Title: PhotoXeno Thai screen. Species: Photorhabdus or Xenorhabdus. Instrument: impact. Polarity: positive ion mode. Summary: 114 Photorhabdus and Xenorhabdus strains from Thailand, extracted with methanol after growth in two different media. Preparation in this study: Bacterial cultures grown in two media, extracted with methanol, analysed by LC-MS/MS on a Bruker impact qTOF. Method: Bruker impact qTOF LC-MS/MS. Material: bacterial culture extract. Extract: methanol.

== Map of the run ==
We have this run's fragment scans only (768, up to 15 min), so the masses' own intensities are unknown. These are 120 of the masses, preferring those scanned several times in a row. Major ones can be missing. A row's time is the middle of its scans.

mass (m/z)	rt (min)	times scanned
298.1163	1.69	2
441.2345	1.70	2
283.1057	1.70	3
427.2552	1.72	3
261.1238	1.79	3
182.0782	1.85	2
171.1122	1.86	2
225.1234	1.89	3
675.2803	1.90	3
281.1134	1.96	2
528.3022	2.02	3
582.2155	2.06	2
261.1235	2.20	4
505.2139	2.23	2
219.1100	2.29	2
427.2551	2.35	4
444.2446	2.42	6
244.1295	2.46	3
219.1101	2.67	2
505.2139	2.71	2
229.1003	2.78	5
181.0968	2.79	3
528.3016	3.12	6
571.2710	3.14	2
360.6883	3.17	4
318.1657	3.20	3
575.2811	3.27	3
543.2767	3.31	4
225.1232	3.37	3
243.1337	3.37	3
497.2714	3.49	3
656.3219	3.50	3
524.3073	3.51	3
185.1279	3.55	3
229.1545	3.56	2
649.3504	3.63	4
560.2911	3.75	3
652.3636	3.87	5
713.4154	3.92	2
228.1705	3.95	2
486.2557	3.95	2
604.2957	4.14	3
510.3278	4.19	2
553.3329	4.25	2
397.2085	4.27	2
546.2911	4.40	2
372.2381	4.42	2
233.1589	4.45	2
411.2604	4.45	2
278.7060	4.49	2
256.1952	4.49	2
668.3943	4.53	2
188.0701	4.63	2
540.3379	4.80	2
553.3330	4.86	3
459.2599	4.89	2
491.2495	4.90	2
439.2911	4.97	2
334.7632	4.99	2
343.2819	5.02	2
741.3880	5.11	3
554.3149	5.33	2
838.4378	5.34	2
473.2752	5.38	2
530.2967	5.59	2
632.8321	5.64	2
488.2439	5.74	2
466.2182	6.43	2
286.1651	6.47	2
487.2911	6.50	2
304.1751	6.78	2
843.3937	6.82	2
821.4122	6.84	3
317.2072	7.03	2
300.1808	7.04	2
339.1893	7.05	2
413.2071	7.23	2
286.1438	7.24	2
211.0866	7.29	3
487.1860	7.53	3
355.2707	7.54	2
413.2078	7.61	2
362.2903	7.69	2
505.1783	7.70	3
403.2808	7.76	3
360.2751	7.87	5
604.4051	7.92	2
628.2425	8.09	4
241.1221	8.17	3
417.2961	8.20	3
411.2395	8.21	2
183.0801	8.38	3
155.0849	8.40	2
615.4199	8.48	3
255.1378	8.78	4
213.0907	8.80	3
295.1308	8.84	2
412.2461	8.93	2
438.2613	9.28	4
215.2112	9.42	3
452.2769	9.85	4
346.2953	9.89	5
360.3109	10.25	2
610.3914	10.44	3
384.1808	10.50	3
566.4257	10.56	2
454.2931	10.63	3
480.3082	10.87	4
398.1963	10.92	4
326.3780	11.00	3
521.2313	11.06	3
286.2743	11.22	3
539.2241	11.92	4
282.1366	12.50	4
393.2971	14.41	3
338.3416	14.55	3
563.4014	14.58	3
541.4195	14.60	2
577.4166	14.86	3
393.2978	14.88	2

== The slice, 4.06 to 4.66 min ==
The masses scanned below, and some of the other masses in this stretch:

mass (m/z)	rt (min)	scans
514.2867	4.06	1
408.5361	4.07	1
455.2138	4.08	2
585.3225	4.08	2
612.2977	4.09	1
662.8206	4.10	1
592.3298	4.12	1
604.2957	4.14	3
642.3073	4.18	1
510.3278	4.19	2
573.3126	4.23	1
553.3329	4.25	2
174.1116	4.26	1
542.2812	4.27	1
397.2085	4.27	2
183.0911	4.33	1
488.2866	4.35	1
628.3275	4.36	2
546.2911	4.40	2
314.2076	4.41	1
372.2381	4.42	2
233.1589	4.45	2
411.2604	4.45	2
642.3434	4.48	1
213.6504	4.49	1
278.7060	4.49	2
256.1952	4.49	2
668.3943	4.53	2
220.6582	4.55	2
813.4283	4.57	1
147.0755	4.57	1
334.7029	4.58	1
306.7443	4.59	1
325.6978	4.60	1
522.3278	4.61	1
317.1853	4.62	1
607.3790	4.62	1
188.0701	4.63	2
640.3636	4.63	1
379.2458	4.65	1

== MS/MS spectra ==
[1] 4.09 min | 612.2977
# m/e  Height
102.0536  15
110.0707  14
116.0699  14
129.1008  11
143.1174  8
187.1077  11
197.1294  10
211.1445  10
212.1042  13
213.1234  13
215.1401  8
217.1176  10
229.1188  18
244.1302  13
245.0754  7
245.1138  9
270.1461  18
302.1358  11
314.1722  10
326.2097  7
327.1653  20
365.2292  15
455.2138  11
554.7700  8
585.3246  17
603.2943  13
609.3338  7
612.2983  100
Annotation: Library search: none. Formula: undetermined. By mass alone: 116.0699 C5H10NO2+, 102.0536 C4H8NO2+.

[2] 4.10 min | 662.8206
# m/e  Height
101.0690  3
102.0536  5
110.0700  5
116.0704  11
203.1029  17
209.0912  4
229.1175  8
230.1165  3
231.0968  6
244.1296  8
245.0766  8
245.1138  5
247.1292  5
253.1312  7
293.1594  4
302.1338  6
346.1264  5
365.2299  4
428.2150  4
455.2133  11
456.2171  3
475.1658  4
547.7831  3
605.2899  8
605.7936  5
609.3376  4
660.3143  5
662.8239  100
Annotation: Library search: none. Formula: undetermined. By mass alone: 116.0704 C5H10NO2+, 102.0536 C4H8NO2+, 101.0690 C4H9N2O+.

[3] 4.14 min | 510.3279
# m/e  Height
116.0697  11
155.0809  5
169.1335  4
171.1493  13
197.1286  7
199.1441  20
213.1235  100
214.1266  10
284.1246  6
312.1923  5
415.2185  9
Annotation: [M+H]+ of C25H43N5O6; probably CC(C)C(N)C(=O)NC(C(=O)NC(C(=O)N1CCCC1C(=O)N1CCCC1C(=O)O)C(C)C)C(C)C or a near isomer. Class: Polypeptides.
Annotated peaks:
  m/z 116.0697 C5H10NO2+
  m/z 155.0809 C7H11N2O2+
  m/z 169.1335 C9H17N2O+
  m/z 171.1493 C9H19N2O+
  m/z 197.1286 C10H17N2O2+
  m/z 199.1441 C10H19N2O2+
  m/z 213.1235 C10H17N2O3+
  m/z 284.1246 C12H18N3O5+
  m/z 312.1923 C15H26N3O4+

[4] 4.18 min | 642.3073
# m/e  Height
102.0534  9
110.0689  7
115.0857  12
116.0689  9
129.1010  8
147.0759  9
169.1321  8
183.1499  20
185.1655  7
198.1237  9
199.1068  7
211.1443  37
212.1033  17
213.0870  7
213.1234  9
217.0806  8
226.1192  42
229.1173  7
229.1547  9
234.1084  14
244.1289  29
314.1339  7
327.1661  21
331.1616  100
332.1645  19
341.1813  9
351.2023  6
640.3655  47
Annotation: Likely formula C27H43N7O11 ([M+H]+, ion C27H44N7O11+). This scan alone may not settle the call.
Annotated peaks:
  m/z 102.0534 C4H8NO2+
  m/z 110.0689 C5H8N3+
  m/z 115.0857 C5H11N2O+
  m/z 129.1010 C6H13N2O+
  m/z 147.0759 C5H11N2O3+
  m/z 169.1321 C9H17N2O+
  m/z 183.1499 C10H19N2O+
  m/z 185.1655 C10H21N2O+
  m/z 198.1237 C9H16N3O2+
  m/z 199.1068 C9H15N2O3+
  m/z 211.1443 C11H19N2O2+
  m/z 213.1234 C10H17N2O3+

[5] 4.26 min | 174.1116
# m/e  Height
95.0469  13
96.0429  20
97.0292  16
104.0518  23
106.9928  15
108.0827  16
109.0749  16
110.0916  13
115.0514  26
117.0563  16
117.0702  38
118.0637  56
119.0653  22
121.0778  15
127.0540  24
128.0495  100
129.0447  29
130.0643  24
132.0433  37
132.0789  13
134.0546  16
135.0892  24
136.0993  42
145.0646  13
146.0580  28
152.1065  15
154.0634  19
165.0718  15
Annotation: Tentative composition C8H16NO3+. Much of the strong signal is not assigned to this ion.

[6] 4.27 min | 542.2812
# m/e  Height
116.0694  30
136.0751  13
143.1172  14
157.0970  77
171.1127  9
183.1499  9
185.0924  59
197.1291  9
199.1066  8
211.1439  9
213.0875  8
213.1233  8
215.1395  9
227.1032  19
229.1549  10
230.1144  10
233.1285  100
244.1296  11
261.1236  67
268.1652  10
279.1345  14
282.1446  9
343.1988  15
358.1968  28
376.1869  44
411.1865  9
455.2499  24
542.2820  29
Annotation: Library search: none. Formula: undetermined. By mass alone: 116.0694 C5H10NO2+.

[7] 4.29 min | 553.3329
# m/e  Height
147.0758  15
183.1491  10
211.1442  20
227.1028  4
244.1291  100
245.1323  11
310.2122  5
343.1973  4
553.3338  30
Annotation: [M+H]+ of C26H44N6O7; a weak lead is CC(C)CC(N)C(=O)N1CCCC1C(=O)NC(C(=O)N1CCCC1C(=O)NC(CCC(N)=O)C(=O)O)C(C)C or something close to it.
Annotated peaks:
  m/z 147.0758 C5H11N2O3+
  m/z 183.1491 C10H19N2O+
  m/z 211.1442 C11H19N2O2+
  m/z 553.3338 C26H45N6O7+ precursor

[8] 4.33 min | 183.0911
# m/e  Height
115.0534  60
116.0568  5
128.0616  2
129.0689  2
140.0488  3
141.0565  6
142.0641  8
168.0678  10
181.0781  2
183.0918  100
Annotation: [M+H]+ of C12H10N2, probably Harman, Cc1nccc2c1[nH]c1ccccc12. Class: Harmala alkaloids.
Chance of each structure for C12H10N2 [M+H]+:
  Harman, Cc1nccc2c1[nH]c1ccccc12: 0.79
  none of these: 0.21
Annotated peaks:
  m/z 115.0534 C9H7+ (C3H4N2 lost)
  m/z 140.0488 C10H6N+ (C2H5N lost)
  m/z 142.0641 C10H8N+ (C2H3N lost)
  m/z 183.0918 C12H11N2+ precursor

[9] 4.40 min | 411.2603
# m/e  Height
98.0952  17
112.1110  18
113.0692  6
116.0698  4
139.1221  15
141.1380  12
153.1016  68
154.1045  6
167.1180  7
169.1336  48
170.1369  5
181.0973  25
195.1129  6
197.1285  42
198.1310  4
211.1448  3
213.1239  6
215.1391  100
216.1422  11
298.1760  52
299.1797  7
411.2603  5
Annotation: Tentative composition C20H35N4O5+.
Annotated peaks:
  m/z 98.0952 C6H12N+
  m/z 112.1110 C7H14N+
  m/z 113.0692 C5H9N2O+
  m/z 116.0698 C5H10NO2+
  m/z 139.1221 C8H15N2+
  m/z 141.1380 C8H17N2+
  m/z 153.1016 C8H13N2O+
  m/z 167.1180 C9H15N2O+
  m/z 169.1336 C9H17N2O+
  m/z 181.0973 C9H13N2O2+
  m/z 195.1129 C10H15N2O2+
  m/z 197.1285 C10H17N2O2+
  m/z 215.1391 C10H19N2O3+
  m/z 411.2603 C20H35N4O5+ precursor

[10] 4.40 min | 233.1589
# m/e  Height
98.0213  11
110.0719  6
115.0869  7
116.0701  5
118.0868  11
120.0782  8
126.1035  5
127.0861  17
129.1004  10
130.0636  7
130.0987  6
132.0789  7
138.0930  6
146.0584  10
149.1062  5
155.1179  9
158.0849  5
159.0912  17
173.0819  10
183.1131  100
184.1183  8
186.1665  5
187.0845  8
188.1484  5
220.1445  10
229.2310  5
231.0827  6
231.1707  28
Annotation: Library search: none. Formula: undetermined. By mass alone: 118.0868 C5H12NO2+, 116.0701 C5H10NO2+, 115.0869 C5H11N2O+.

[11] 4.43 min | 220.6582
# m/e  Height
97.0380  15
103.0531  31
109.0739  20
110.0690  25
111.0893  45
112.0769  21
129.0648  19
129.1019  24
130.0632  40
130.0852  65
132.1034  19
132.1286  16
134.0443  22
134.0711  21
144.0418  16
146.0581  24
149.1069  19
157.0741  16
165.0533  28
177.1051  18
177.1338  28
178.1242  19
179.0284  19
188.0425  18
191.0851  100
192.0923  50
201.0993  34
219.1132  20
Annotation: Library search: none. Formula: undetermined.

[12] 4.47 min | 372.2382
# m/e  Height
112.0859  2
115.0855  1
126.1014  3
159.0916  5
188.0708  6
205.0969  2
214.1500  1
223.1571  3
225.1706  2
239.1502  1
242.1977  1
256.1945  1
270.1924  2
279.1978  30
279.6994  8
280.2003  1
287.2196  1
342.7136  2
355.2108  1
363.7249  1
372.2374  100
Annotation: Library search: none. Formula: undetermined.

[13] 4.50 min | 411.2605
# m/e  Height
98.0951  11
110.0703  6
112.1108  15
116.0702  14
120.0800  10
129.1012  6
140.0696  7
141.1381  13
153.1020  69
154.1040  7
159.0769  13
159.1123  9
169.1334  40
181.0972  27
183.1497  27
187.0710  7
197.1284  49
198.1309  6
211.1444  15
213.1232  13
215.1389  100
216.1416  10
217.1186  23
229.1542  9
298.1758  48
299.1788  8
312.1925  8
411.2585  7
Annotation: Tentative composition C20H35N4O5+.
Annotated peaks:
  m/z 98.0951 C6H12N+
  m/z 110.0703 C5H8N3+
  m/z 112.1108 C7H14N+
  m/z 116.0702 C5H10NO2+
  m/z 129.1012 C6H13N2O+
  m/z 140.0696 C7H10NO2+
  m/z 141.1381 C8H17N2+
  m/z 153.1020 C8H13N2O+
  m/z 159.0769 C6H11N2O3+
  m/z 159.1123 C7H15N2O2+
  m/z 169.1334 C9H17N2O+
  m/z 181.0972 C9H13N2O2+
  m/z 183.1497 C10H19N2O+
  m/z 187.0710 C7H11N2O4+
  m/z 197.1284 C10H17N2O2+
  m/z 213.1232 C10H17N2O3+
  m/z 215.1389 C10H19N2O3+
  m/z 229.1542 C11H21N2O3+
  m/z 411.2585 C20H35N4O5+ precursor

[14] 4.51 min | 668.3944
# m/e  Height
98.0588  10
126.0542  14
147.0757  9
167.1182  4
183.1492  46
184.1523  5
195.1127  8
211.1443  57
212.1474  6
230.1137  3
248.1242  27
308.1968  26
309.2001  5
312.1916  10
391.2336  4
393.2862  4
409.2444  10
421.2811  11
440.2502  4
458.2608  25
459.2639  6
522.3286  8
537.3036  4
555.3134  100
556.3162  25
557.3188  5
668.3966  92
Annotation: [M+H]+ of C31H53N7O9; a weak lead is CCC(C)C(N)C(=O)N1CCCC1C(=O)N1CCCC1C(=O)NC(CC(C)C)C(=O)NC(C(=O)NC(CCC(N)=O)C(=O)O)C(C)O or something close to it.
Chance of each structure for C31H53N7O9 [M+H]+:
  CCC(C)C(N)C(=O)N1CCCC1C(=O)N1CCCC1C(=O)NC(CC(C)C)C(=O)NC(C(=O)NC(CCC(N)=O)C(=O)O)C(C)O: 0.37
  CCC(C)C(N)C(=O)N1CCCC1C(=O)N1CCCC1C(=O)NC(C(=O)NC(C(=O)NC(CCC(N)=O)C(=O)O)C(C)O)C(C)CC (in silico): 0.03
  none of these: 0.60
Annotated peaks:
  m/z 98.0588 C5H8NO+
  m/z 126.0542 C6H8NO2+
  m/z 147.0757 C5H11N2O3+
  m/z 183.1492 C10H19N2O+
  m/z 195.1127 C10H15N2O2+
  m/z 211.1443 C11H19N2O2+
  m/z 440.2502 C20H34N5O6+
  m/z 522.3286 C26H44N5O6+
  m/z 668.3966 C31H54N7O9+ precursor

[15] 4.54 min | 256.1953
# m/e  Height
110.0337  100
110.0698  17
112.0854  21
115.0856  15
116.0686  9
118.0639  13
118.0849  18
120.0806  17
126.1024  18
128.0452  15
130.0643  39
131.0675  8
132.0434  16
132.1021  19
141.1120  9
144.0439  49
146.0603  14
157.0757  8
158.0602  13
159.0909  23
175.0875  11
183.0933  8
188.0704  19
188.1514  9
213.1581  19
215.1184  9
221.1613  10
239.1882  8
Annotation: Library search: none. Formula: undetermined. By mass alone: 118.0849 C5H12NO2+.

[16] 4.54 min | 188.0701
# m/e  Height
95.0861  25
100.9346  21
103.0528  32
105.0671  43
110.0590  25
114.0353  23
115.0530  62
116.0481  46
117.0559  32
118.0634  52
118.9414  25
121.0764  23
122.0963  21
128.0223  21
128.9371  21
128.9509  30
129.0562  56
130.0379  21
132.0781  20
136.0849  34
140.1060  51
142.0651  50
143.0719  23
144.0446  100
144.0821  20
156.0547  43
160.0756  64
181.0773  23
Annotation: The ion is C11H10NO2+. Much of the strong signal is not assigned to this ion.

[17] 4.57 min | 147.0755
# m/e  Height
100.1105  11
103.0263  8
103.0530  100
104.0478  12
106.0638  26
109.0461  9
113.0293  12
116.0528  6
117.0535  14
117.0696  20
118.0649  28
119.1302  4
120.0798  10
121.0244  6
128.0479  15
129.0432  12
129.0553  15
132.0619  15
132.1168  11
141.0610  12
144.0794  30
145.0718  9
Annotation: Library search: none. Formula: undetermined. By mass alone: 117.0535 C5H9O3+.

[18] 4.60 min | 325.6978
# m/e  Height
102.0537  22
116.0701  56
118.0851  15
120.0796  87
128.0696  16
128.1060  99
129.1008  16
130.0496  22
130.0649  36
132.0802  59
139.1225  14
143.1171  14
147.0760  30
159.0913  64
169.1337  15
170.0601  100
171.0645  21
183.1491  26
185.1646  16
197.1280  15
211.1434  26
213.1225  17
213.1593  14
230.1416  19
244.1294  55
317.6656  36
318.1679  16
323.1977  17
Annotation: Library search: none. Formula: undetermined. By mass alone: 118.0851 C5H12NO2+, 116.0701 C5H10NO2+, 102.0537 C4H8NO2+.

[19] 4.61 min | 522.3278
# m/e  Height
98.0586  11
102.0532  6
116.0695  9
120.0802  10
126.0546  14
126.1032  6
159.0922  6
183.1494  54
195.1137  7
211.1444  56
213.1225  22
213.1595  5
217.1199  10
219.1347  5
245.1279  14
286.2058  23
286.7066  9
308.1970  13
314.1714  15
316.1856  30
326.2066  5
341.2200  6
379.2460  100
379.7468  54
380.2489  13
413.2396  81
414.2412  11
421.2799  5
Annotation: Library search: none. Formula: undetermined. By mass alone: 116.0695 C5H10NO2+, 102.0532 C4H8NO2+.

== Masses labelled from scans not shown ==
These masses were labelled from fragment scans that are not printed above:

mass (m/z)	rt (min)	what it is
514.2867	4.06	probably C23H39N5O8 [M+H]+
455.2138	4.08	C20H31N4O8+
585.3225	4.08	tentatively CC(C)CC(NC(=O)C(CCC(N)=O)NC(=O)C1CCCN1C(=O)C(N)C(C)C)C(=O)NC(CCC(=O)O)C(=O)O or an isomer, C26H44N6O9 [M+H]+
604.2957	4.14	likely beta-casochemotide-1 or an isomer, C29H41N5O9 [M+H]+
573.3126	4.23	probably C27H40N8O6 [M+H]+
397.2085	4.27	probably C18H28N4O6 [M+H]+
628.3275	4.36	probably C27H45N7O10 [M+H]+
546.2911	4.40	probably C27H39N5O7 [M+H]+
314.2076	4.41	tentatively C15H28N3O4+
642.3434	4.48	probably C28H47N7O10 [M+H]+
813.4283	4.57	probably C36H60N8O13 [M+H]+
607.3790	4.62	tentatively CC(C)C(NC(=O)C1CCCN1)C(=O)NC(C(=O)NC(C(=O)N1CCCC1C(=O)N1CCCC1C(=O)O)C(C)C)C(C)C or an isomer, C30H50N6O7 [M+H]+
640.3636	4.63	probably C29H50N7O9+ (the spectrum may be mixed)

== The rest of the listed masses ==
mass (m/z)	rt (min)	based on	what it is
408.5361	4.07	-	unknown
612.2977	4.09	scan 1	unknown
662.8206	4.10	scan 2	unknown
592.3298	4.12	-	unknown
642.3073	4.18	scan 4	probably C27H43N7O11 [M+H]+
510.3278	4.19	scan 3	likely CC(C)C(N)C(=O)NC(C(=O)NC(C(=O)N1CCCC1C(=O)N1CCCC1C(=O)O)C(C)C)C(C)C or an isomer, C25H43N5O6 [M+H]+
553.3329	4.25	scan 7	tentatively CC(C)CC(N)C(=O)N1CCCC1C(=O)NC(C(=O)N1CCCC1C(=O)NC(CCC(N)=O)C(=O)O)C(C)C or an isomer, C26H44N6O7 [M+H]+
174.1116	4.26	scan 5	tentatively C8H16NO3+ (the spectrum may be mixed)
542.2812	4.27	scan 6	unknown
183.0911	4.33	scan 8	likely Harman, C12H10N2 [M+H]+
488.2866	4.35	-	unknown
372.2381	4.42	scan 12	unknown
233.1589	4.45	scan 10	unknown
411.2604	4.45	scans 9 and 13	tentatively C20H35N4O5+
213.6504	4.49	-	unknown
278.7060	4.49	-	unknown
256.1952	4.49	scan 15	unknown
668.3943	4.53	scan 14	tentatively CCC(C)C(N)C(=O)N1CCCC1C(=O)N1CCCC1C(=O)NC(CC(C)C)C(=O)NC(C(=O)NC(CCC(N)=O)C(=O)O)C(C)O or an isomer, C31H53N7O9 [M+H]+
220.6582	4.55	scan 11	unknown
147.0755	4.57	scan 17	unknown
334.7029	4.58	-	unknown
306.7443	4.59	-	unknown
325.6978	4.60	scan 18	unknown
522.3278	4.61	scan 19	unknown
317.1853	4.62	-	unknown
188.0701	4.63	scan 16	probably C11H10NO2+ (the spectrum may be mixed)
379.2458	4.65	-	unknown